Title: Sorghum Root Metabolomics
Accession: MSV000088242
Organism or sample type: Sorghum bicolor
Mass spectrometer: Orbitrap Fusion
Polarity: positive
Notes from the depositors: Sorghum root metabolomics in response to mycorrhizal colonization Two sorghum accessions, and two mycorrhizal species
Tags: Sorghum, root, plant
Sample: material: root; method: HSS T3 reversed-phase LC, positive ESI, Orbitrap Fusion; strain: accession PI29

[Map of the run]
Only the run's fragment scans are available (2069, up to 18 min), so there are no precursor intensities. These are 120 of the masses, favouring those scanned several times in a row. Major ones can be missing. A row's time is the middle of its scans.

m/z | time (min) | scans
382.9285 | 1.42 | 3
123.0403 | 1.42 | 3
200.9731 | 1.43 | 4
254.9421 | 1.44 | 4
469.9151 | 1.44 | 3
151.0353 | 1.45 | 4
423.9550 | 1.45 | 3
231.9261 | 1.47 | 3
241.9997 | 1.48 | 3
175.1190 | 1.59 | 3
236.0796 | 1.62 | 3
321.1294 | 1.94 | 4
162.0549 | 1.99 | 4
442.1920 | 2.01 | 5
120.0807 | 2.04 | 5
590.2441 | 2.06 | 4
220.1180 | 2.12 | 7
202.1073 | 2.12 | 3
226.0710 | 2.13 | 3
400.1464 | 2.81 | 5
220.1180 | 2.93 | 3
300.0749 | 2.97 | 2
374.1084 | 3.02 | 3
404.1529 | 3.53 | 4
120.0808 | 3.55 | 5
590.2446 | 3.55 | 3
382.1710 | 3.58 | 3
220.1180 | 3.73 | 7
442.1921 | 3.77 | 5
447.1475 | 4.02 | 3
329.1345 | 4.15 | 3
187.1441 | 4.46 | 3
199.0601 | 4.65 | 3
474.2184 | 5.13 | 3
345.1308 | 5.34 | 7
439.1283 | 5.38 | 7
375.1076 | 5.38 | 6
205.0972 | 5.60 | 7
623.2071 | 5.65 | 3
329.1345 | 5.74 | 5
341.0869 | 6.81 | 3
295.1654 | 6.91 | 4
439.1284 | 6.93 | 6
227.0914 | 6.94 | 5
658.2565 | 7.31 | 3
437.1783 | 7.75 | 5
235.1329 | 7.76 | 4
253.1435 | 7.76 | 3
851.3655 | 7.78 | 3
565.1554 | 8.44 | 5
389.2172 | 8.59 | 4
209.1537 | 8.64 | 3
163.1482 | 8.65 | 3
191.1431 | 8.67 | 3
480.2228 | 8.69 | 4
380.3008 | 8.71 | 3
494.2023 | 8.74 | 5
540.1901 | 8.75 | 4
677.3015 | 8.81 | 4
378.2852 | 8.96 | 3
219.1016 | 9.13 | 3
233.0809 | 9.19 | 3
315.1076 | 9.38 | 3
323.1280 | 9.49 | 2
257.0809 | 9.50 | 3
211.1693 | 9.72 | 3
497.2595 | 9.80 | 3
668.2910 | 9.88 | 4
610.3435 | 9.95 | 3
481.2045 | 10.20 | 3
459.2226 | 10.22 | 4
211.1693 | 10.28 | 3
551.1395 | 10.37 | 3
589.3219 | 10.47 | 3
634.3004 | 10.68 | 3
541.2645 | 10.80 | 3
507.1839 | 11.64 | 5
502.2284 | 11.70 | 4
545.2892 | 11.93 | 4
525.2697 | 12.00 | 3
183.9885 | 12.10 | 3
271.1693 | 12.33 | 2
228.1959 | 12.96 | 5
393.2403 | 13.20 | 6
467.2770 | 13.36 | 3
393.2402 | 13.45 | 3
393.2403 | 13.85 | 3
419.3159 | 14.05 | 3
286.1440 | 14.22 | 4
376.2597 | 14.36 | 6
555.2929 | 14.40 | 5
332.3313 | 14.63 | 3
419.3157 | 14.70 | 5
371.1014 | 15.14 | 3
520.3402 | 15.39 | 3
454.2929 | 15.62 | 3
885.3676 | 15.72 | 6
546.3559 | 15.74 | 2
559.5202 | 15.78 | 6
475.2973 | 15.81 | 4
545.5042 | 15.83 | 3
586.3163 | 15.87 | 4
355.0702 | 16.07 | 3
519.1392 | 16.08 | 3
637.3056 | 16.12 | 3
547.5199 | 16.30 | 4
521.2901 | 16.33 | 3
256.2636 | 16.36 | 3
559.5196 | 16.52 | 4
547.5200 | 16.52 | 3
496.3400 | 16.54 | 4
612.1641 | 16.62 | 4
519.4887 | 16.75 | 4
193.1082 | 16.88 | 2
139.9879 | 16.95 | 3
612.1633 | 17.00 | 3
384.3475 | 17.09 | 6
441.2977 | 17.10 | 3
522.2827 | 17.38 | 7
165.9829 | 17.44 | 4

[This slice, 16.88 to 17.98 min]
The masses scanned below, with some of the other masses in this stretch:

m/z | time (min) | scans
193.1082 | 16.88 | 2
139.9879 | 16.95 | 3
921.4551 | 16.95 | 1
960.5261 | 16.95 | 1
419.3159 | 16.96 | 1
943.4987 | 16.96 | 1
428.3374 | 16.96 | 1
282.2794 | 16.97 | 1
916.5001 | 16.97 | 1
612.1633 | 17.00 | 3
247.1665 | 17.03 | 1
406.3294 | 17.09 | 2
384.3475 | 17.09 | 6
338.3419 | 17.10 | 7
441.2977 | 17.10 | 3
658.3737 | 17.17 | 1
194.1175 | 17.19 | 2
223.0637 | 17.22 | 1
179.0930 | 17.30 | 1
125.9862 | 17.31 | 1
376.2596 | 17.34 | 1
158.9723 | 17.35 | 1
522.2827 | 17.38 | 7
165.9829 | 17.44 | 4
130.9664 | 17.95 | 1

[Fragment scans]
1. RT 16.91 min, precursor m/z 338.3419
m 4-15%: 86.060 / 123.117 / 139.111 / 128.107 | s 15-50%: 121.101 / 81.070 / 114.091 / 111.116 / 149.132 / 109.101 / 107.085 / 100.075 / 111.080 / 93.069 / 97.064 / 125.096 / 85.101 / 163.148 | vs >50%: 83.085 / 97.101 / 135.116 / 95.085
The ion is C22H44NO+. Likely class: Fatty Acyls.
Peak formulas, by exact mass:
  m/z 81.070 C6H9+
  m/z 83.085 C6H11+
  m/z 85.101 C6H13+
  m/z 86.060 C4H8NO+
  m/z 93.069 C7H9+
  m/z 95.085 C7H11+
  m/z 97.064 C6H9O+
  m/z 97.101 C7H13+
  m/z 100.075 C5H10NO+
  m/z 107.085 C8H11+
  m/z 109.101 C8H13+
  m/z 111.080 C7H11O+
  m/z 111.116 C8H15+
  m/z 114.091 C6H12NO+
  m/z 121.101 C9H13+
  m/z 123.117 C9H15+
  m/z 125.096 C8H13O+
  m/z 128.107 C7H14NO+
  m/z 135.116 C10H15+
  m/z 139.111 C9H15O+ (loss of C13H29N)
  m/z 149.132 C11H17+
  m/z 163.148 C12H19+

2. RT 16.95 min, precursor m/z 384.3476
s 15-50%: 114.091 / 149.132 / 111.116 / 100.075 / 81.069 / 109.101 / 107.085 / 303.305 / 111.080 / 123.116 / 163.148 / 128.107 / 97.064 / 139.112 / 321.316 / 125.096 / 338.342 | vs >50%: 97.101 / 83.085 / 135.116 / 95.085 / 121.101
C23H46NO3+; most likely C23H45NO3 as [M+H]+. No structure assigned. Likely class: Fatty Acyls.
Peak formulas, by exact mass:
  m/z 81.069 C6H9+
  m/z 83.085 C6H11+
  m/z 95.085 C7H11+
  m/z 97.064 C6H9O+
  m/z 97.101 C7H13+
  m/z 100.075 C5H10NO+
  m/z 107.085 C8H11+
  m/z 109.101 C8H13+
  m/z 111.080 C7H11O+
  m/z 111.116 C8H15+
  m/z 114.091 C6H12NO+
  m/z 121.101 C9H13+
  m/z 123.116 C9H15+
  m/z 125.096 C8H13O+
  m/z 128.107 C7H14NO+
  m/z 135.116 C10H15+
  m/z 139.112 C9H15O+
  m/z 149.132 C11H17+
  m/z 163.148 C12H19+
  m/z 303.305 C22H39+
  m/z 338.342 C22H44NO+ (loss of CH2O2)
Structure candidates for C23H45NO3 [M+H]+, most likely first:
  23-amino-23-oxotricosanoic acid, NC(=O)CCCCCCCCCCCCCCCCCCCCCC(=O)O, p=0.13
  none of these, p=0.87

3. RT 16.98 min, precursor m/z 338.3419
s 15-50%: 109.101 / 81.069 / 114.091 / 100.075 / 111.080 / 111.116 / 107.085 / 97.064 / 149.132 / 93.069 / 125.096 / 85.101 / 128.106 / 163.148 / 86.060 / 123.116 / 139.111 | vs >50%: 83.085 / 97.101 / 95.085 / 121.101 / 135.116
The ion is C22H44NO+. Likely class: Fatty Acyls.
Peak formulas, by exact mass:
  m/z 81.069 C6H9+
  m/z 83.085 C6H11+
  m/z 85.101 C6H13+
  m/z 86.060 C4H8NO+
  m/z 93.069 C7H9+
  m/z 95.085 C7H11+
  m/z 97.064 C6H9O+
  m/z 97.101 C7H13+
  m/z 100.075 C5H10NO+
  m/z 107.085 C8H11+
  m/z 109.101 C8H13+
  m/z 111.080 C7H11O+
  m/z 111.116 C8H15+
  m/z 114.091 C6H12NO+
  m/z 121.101 C9H13+
  m/z 123.116 C9H15+
  m/z 125.096 C8H13O+
  m/z 128.106 C7H14NO+
  m/z 135.116 C10H15+
  m/z 139.111 C9H15O+ (loss of C13H29N)
  m/z 149.132 C11H17+
  m/z 163.148 C12H19+

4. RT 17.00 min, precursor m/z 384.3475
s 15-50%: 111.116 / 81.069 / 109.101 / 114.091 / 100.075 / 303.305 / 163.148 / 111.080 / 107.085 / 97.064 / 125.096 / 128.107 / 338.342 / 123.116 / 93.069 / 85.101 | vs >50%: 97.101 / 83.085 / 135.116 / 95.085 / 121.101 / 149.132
C23H46NO3+; most likely C23H45NO3 as [M+H]+. No structure assigned.
Peak formulas, by exact mass:
  m/z 81.069 C6H9+
  m/z 83.085 C6H11+
  m/z 85.101 C6H13+
  m/z 93.069 C7H9+
  m/z 95.085 C7H11+
  m/z 97.064 C6H9O+
  m/z 97.101 C7H13+
  m/z 100.075 C5H10NO+
  m/z 107.085 C8H11+
  m/z 109.101 C8H13+
  m/z 111.080 C7H11O+
  m/z 111.116 C8H15+
  m/z 114.091 C6H12NO+
  m/z 121.101 C9H13+
  m/z 123.116 C9H15+
  m/z 125.096 C8H13O+
  m/z 128.107 C7H14NO+
  m/z 135.116 C10H15+
  m/z 149.132 C11H17+
  m/z 163.148 C12H19+
Structure candidates for C23H45NO3 [M+H]+, most likely first:
  23-amino-23-oxotricosanoic acid, NC(=O)CCCCCCCCCCCCCCCCCCCCCC(=O)O, p=0.13
  none of these, p=0.87

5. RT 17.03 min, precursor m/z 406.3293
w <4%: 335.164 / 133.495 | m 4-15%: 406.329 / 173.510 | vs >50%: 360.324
Appears at about the same time as scan 2, and together they fit one molecule, C23H45NO3, as [M+H]+ there and [M+Na]+ here. The ion is then C23H45NNaO3+.
Peak formulas, by exact mass:
  m/z 360.324 C22H43NNaO+ (loss of CH2O2)
  m/z 406.329 C23H45NNaO3+ precursor

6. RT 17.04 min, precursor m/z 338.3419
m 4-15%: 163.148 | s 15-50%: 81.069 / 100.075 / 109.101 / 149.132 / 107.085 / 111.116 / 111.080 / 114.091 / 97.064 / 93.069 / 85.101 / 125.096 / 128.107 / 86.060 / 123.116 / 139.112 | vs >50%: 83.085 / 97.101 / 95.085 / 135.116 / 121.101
The ion is C22H44NO+. Likely class: Fatty Acyls.
Peak formulas, by exact mass:
  m/z 81.069 C6H9+
  m/z 83.085 C6H11+
  m/z 85.101 C6H13+
  m/z 86.060 C4H8NO+
  m/z 93.069 C7H9+
  m/z 95.085 C7H11+
  m/z 97.064 C6H9O+
  m/z 97.101 C7H13+
  m/z 100.075 C5H10NO+
  m/z 107.085 C8H11+
  m/z 109.101 C8H13+
  m/z 111.080 C7H11O+
  m/z 111.116 C8H15+
  m/z 114.091 C6H12NO+
  m/z 121.101 C9H13+
  m/z 123.116 C9H15+
  m/z 125.096 C8H13O+
  m/z 128.107 C7H14NO+
  m/z 135.116 C10H15+
  m/z 139.112 C9H15O+ (loss of C13H29N)
  m/z 149.132 C11H17+
  m/z 163.148 C12H19+

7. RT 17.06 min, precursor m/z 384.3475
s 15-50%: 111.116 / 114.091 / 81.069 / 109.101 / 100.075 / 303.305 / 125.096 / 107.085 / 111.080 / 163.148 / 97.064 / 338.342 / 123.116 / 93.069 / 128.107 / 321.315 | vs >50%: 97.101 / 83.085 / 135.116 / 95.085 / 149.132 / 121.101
C23H46NO3+; most likely C23H45NO3 as [M+H]+. No structure assigned. Likely class: Fatty Acyls.
Peak formulas, by exact mass:
  m/z 81.069 C6H9+
  m/z 83.085 C6H11+
  m/z 93.069 C7H9+
  m/z 95.085 C7H11+
  m/z 97.064 C6H9O+
  m/z 97.101 C7H13+
  m/z 100.075 C5H10NO+
  m/z 107.085 C8H11+
  m/z 109.101 C8H13+
  m/z 111.080 C7H11O+
  m/z 111.116 C8H15+
  m/z 114.091 C6H12NO+
  m/z 121.101 C9H13+
  m/z 123.116 C9H15+
  m/z 125.096 C8H13O+
  m/z 128.107 C7H14NO+
  m/z 135.116 C10H15+
  m/z 149.132 C11H17+
  m/z 163.148 C12H19+
  m/z 321.315 C22H41O+ (loss of CH5NO2)
  m/z 338.342 C22H44NO+ (loss of CH2O2)
Structure candidates for C23H45NO3 [M+H]+, most likely first:
  23-amino-23-oxotricosanoic acid, NC(=O)CCCCCCCCCCCCCCCCCCCCCC(=O)O, p=0.13
  none of these, p=0.87

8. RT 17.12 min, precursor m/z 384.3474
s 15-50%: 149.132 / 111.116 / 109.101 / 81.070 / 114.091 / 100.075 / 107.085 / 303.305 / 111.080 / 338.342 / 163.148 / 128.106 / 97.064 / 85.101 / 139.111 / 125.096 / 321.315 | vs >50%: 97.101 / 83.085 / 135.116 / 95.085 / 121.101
C23H46NO3+; most likely C23H45NO3 as [M+H]+. No structure assigned.
Peak formulas, by exact mass:
  m/z 81.070 C6H9+
  m/z 83.085 C6H11+
  m/z 85.101 C6H13+
  m/z 95.085 C7H11+
  m/z 97.064 C6H9O+
  m/z 97.101 C7H13+
  m/z 100.075 C5H10NO+
  m/z 107.085 C8H11+
  m/z 109.101 C8H13+
  m/z 111.080 C7H11O+
  m/z 111.116 C8H15+
  m/z 114.091 C6H12NO+
  m/z 121.101 C9H13+
  m/z 125.096 C8H13O+
  m/z 128.106 C7H14NO+
  m/z 135.116 C10H15+
  m/z 139.111 C9H15O+
  m/z 149.132 C11H17+
  m/z 163.148 C12H19+
  m/z 303.305 C22H39+
  m/z 321.315 C22H41O+ (loss of CH5NO2)
  m/z 338.342 C22H44NO+ (loss of CH2O2)
Structure candidates for C23H45NO3 [M+H]+, most likely first:
  23-amino-23-oxotricosanoic acid, NC(=O)CCCCCCCCCCCCCCCCCCCCCC(=O)O, p=0.13
  none of these, p=0.87

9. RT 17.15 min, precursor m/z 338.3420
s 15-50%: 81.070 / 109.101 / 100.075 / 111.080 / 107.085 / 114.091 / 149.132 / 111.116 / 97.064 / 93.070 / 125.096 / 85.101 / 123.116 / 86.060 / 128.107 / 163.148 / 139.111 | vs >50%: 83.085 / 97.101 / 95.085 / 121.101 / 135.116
The ion is C22H44NO+. Likely class: Fatty Acyls.
Peak formulas, by exact mass:
  m/z 81.070 C6H9+
  m/z 83.085 C6H11+
  m/z 85.101 C6H13+
  m/z 86.060 C4H8NO+
  m/z 93.070 C7H9+
  m/z 95.085 C7H11+
  m/z 97.064 C6H9O+
  m/z 97.101 C7H13+
  m/z 100.075 C5H10NO+
  m/z 107.085 C8H11+
  m/z 109.101 C8H13+
  m/z 111.080 C7H11O+
  m/z 111.116 C8H15+
  m/z 114.091 C6H12NO+
  m/z 121.101 C9H13+
  m/z 123.116 C9H15+
  m/z 125.096 C8H13O+
  m/z 128.107 C7H14NO+
  m/z 135.116 C10H15+
  m/z 139.111 C9H15O+ (loss of C13H29N)
  m/z 149.132 C11H17+
  m/z 163.148 C12H19+

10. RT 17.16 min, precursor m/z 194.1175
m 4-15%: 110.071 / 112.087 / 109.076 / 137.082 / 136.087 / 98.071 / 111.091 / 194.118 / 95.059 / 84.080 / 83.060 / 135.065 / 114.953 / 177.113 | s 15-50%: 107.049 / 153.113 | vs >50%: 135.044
Tentative composition C11H16NO2+.
Peak formulas, by exact mass:
  m/z 84.080 C5H10N+ (loss of C6H6O2)
  m/z 107.049 C7H7O+ (loss of C4H9NO)
  m/z 135.044 C8H7O2+ (loss of C3H9N)
  m/z 194.118 C11H16NO2+ precursor

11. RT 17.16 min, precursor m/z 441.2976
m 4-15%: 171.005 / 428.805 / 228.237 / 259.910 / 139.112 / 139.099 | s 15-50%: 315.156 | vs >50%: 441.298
C26H42NaO4+; most likely C26H42O4 as [M+Na]+. No structure assigned. Likely class: Benzene and substituted derivatives.
Peak formulas, by exact mass:
  m/z 139.112 C9H15O+
  m/z 315.156 C17H24NaO4+ (loss of C9H18)
  m/z 441.298 C26H42NaO4+ precursor
Structure candidates for C26H42O4 [M+Na]+, most likely first:
  Diisononyl phthalate, CC(C)CCCCCCOC(=O)c1ccccc1C(=O)OCCCCCCC(C)C, p=0.49
  Bis(3,5,5-trimethylhexyl) phthalate, CC(CCOC(=O)c1ccccc1C(=O)OCCC(C)CC(C)(C)C)CC(C)(C)C, p=0.05
  bis(2-ethylheptyl) benzene-1,2-dicarboxylate, CCCCCC(CC)COC(=O)c1ccccc1C(=O)OCC(CC)CCCCC, p=0.03
  none of these, p=0.43

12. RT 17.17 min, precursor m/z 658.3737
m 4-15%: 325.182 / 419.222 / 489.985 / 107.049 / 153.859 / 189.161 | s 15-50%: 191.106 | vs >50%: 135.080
Ranked ion formulas (unconfirmed): C40H52NO7+ 0.65. The first would be C40H51NO7 as [M+H]+. Under C40H52NO7+: peaks explained: 191.106 C12H15O2+, 135.080 C9H11O+, 107.049 C7H7O+.

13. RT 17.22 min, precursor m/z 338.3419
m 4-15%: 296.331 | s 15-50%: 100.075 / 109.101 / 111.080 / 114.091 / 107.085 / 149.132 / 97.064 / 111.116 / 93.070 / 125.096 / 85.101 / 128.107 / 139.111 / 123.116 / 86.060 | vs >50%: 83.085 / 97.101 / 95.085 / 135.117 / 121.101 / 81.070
The ion is C22H44NO+. Likely class: Fatty Acyls.
Peak formulas, by exact mass:
  m/z 81.070 C6H9+
  m/z 83.085 C6H11+
  m/z 85.101 C6H13+
  m/z 86.060 C4H8NO+
  m/z 93.070 C7H9+
  m/z 95.085 C7H11+
  m/z 97.064 C6H9O+
  m/z 97.101 C7H13+
  m/z 100.075 C5H10NO+
  m/z 107.085 C8H11+
  m/z 109.101 C8H13+
  m/z 111.080 C7H11O+
  m/z 111.116 C8H15+
  m/z 114.091 C6H12NO+
  m/z 121.101 C9H13+
  m/z 123.116 C9H15+
  m/z 125.096 C8H13O+
  m/z 128.107 C7H14NO+
  m/z 135.117 C10H15+
  m/z 139.111 C9H15O+ (loss of C13H29N)
  m/z 149.132 C11H17+

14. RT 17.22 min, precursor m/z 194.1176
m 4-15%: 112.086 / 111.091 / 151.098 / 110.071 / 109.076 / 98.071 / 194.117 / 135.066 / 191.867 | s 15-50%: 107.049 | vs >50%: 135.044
The ion is C11H16NO2+.
Peak formulas, by exact mass:
  m/z 107.049 C7H7O+ (loss of C4H9NO)
  m/z 135.044 C8H7O2+ (loss of C3H9N)
  m/z 194.117 C11H16NO2+ precursor

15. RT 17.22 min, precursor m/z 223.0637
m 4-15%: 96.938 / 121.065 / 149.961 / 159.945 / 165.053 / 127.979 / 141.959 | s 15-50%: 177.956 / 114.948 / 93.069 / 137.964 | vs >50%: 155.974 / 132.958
By mass alone: 121.065 C8H9O+, 93.069 C7H9+.

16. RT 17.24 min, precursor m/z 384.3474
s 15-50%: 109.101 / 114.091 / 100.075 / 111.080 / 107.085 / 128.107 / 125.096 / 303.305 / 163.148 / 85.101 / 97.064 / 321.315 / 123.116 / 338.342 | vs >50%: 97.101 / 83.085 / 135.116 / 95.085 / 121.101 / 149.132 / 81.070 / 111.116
C23H46NO3+; most likely C23H45NO3 as [M+H]+. No structure assigned. Likely class: Fatty Acyls.
Peak formulas, by exact mass:
  m/z 81.070 C6H9+
  m/z 83.085 C6H11+
  m/z 85.101 C6H13+
  m/z 95.085 C7H11+
  m/z 97.064 C6H9O+
  m/z 97.101 C7H13+
  m/z 100.075 C5H10NO+
  m/z 107.085 C8H11+
  m/z 109.101 C8H13+
  m/z 111.080 C7H11O+
  m/z 111.116 C8H15+
  m/z 114.091 C6H12NO+
  m/z 121.101 C9H13+
  m/z 123.116 C9H15+
  m/z 125.096 C8H13O+
  m/z 128.107 C7H14NO+
  m/z 135.116 C10H15+
  m/z 149.132 C11H17+
  m/z 163.148 C12H19+
Structure candidates for C23H45NO3 [M+H]+, most likely first:
  23-amino-23-oxotricosanoic acid, NC(=O)CCCCCCCCCCCCCCCCCCCCCC(=O)O, p=0.13
  none of these, p=0.87

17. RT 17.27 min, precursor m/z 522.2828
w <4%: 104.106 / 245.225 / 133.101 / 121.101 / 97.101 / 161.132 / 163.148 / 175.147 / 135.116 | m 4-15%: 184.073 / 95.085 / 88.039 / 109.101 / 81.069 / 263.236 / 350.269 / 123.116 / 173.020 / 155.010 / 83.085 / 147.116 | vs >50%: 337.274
C24H45NO9P+; most likely C24H44NO9P as [M+H]+. No structure assigned. Likely class: Glycerophospholipids.
Peak formulas, by exact mass:
  m/z 81.069 C6H9+
  m/z 83.085 C6H11+
  m/z 88.039 C3H6NO2+
  m/z 95.085 C7H11+
  m/z 109.101 C8H13+
  m/z 123.116 C9H15+
  m/z 147.116 C11H15+
  m/z 155.010 C3H8O5P+
  m/z 173.020 C3H10O6P+
  m/z 184.073 C5H15NO4P+
  m/z 263.236 C18H31O+
  m/z 350.269 C21H36NO3+ (loss of C3H9O6P)

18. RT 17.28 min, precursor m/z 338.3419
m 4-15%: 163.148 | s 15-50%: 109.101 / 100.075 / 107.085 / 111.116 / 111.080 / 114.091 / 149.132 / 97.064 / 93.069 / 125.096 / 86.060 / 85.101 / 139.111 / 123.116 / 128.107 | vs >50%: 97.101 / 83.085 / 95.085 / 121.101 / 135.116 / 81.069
The ion is C22H44NO+. Likely class: Fatty Acyls.
Peak formulas, by exact mass:
  m/z 81.069 C6H9+
  m/z 83.085 C6H11+
  m/z 85.101 C6H13+
  m/z 86.060 C4H8NO+
  m/z 93.069 C7H9+
  m/z 95.085 C7H11+
  m/z 97.064 C6H9O+
  m/z 97.101 C7H13+
  m/z 100.075 C5H10NO+
  m/z 107.085 C8H11+
  m/z 109.101 C8H13+
  m/z 111.080 C7H11O+
  m/z 111.116 C8H15+
  m/z 114.091 C6H12NO+
  m/z 121.101 C9H13+
  m/z 123.116 C9H15+
  m/z 125.096 C8H13O+
  m/z 128.107 C7H14NO+
  m/z 135.116 C10H15+
  m/z 139.111 C9H15O+ (loss of C13H29N)
  m/z 149.132 C11H17+
  m/z 163.148 C12H19+

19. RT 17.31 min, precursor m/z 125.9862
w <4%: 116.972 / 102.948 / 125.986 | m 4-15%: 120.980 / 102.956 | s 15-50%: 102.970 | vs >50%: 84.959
Reads as calcium adduct ion (CaC3H4NO2+).

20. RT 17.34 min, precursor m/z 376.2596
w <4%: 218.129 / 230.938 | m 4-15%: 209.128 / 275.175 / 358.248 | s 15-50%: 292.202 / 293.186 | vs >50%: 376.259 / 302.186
Likely CC(C)(C)C(=O)Nc1cc(NC(=O)C(C)(C)C)cc(NC(=O)C(C)(C)C)c1 (C21H33N3O3, [M+H]+).
Peak formulas, by exact mass:
  m/z 209.128 C11H17N2O2+ (loss of C10H17NO)
  m/z 218.129 C12H16N3O+ (loss of C9H18O2)
  m/z 275.175 C16H23N2O2+ (*c1cc(NC(=O)C(C)(C)C)cc(NC(=O)C(C)(C)C)c1)
  m/z 292.202 C16H26N3O2+ (*Nc1cc(NC(=O)C(C)(C)C)cc(NC(=O)C(C)(C)C)c1)
  m/z 293.186 C16H25N2O3+ (loss of C5H9N)
  m/z 302.186 C17H24N3O2+ (loss of C4H10O)
  m/z 358.248 C21H32N3O2+ (loss of H2O)
  m/z 376.259 C21H34N3O3+ precursor
Structure candidates for C21H33N3O3 [M+H]+, most likely first:
  CC(C)(C)C(=O)Nc1cc(NC(=O)C(C)(C)C)cc(NC(=O)C(C)(C)C)c1, p=0.75
  none of these, p=0.25

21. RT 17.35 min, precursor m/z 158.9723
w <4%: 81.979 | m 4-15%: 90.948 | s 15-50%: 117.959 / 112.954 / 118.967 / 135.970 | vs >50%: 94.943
Reads as inorganic or metal-containing ion.

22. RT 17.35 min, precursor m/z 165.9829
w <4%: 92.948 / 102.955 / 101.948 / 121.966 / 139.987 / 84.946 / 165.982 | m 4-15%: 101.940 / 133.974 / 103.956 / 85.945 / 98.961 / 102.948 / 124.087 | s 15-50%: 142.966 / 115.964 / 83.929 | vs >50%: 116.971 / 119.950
Reads as inorganic or metal-containing ion.

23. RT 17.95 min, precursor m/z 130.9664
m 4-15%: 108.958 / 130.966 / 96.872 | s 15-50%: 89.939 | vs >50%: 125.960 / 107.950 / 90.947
Reads as inorganic or metal-containing ion.

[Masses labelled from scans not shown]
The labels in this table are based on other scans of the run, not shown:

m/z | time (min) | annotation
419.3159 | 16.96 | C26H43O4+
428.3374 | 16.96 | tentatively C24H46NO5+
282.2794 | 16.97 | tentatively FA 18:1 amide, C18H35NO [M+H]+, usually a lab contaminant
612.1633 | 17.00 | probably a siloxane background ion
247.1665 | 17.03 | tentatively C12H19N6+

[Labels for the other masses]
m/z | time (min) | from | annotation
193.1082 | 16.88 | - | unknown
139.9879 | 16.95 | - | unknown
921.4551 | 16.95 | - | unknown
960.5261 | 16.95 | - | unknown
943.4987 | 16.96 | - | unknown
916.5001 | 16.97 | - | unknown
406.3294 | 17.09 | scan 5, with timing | probably [M+Na]+ of the molecule that gives 384.3475 (C23H45NO3)
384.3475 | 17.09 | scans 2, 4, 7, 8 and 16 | probably C23H45NO3 [M+H]+
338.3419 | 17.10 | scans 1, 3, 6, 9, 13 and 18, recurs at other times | C22H44NO+ (perhaps background, or a peak's tail)
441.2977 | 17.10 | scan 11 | probably C26H42O4 [M+Na]+
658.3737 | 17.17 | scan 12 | unknown
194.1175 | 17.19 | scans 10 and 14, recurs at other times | tentatively C11H16NO2+ (perhaps background, or a peak's tail)
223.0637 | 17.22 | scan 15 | unknown
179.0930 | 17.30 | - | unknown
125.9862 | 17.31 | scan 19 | probably a calcium adduct ion
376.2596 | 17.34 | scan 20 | likely CC(C)(C)C(=O)Nc1cc(NC(=O)C(C)(C)C)cc(NC(=O)C(C)(C)C)c1, C21H33N3O3 [M+H]+, usually a lab contaminant
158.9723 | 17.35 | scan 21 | probably an inorganic or metal-containing ion
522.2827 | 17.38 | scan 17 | probably C24H44NO9P [M+H]+
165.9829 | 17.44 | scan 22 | probably an inorganic or metal-containing ion
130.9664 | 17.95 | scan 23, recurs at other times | probably an inorganic or metal-containing ion (perhaps background, or a peak's tail)

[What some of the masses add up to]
- At 17.09 min, 2 masses probably come from one molecule, C23H45NO3: 384.3475 [M+H]+ and 406.3294 [M+Na]+.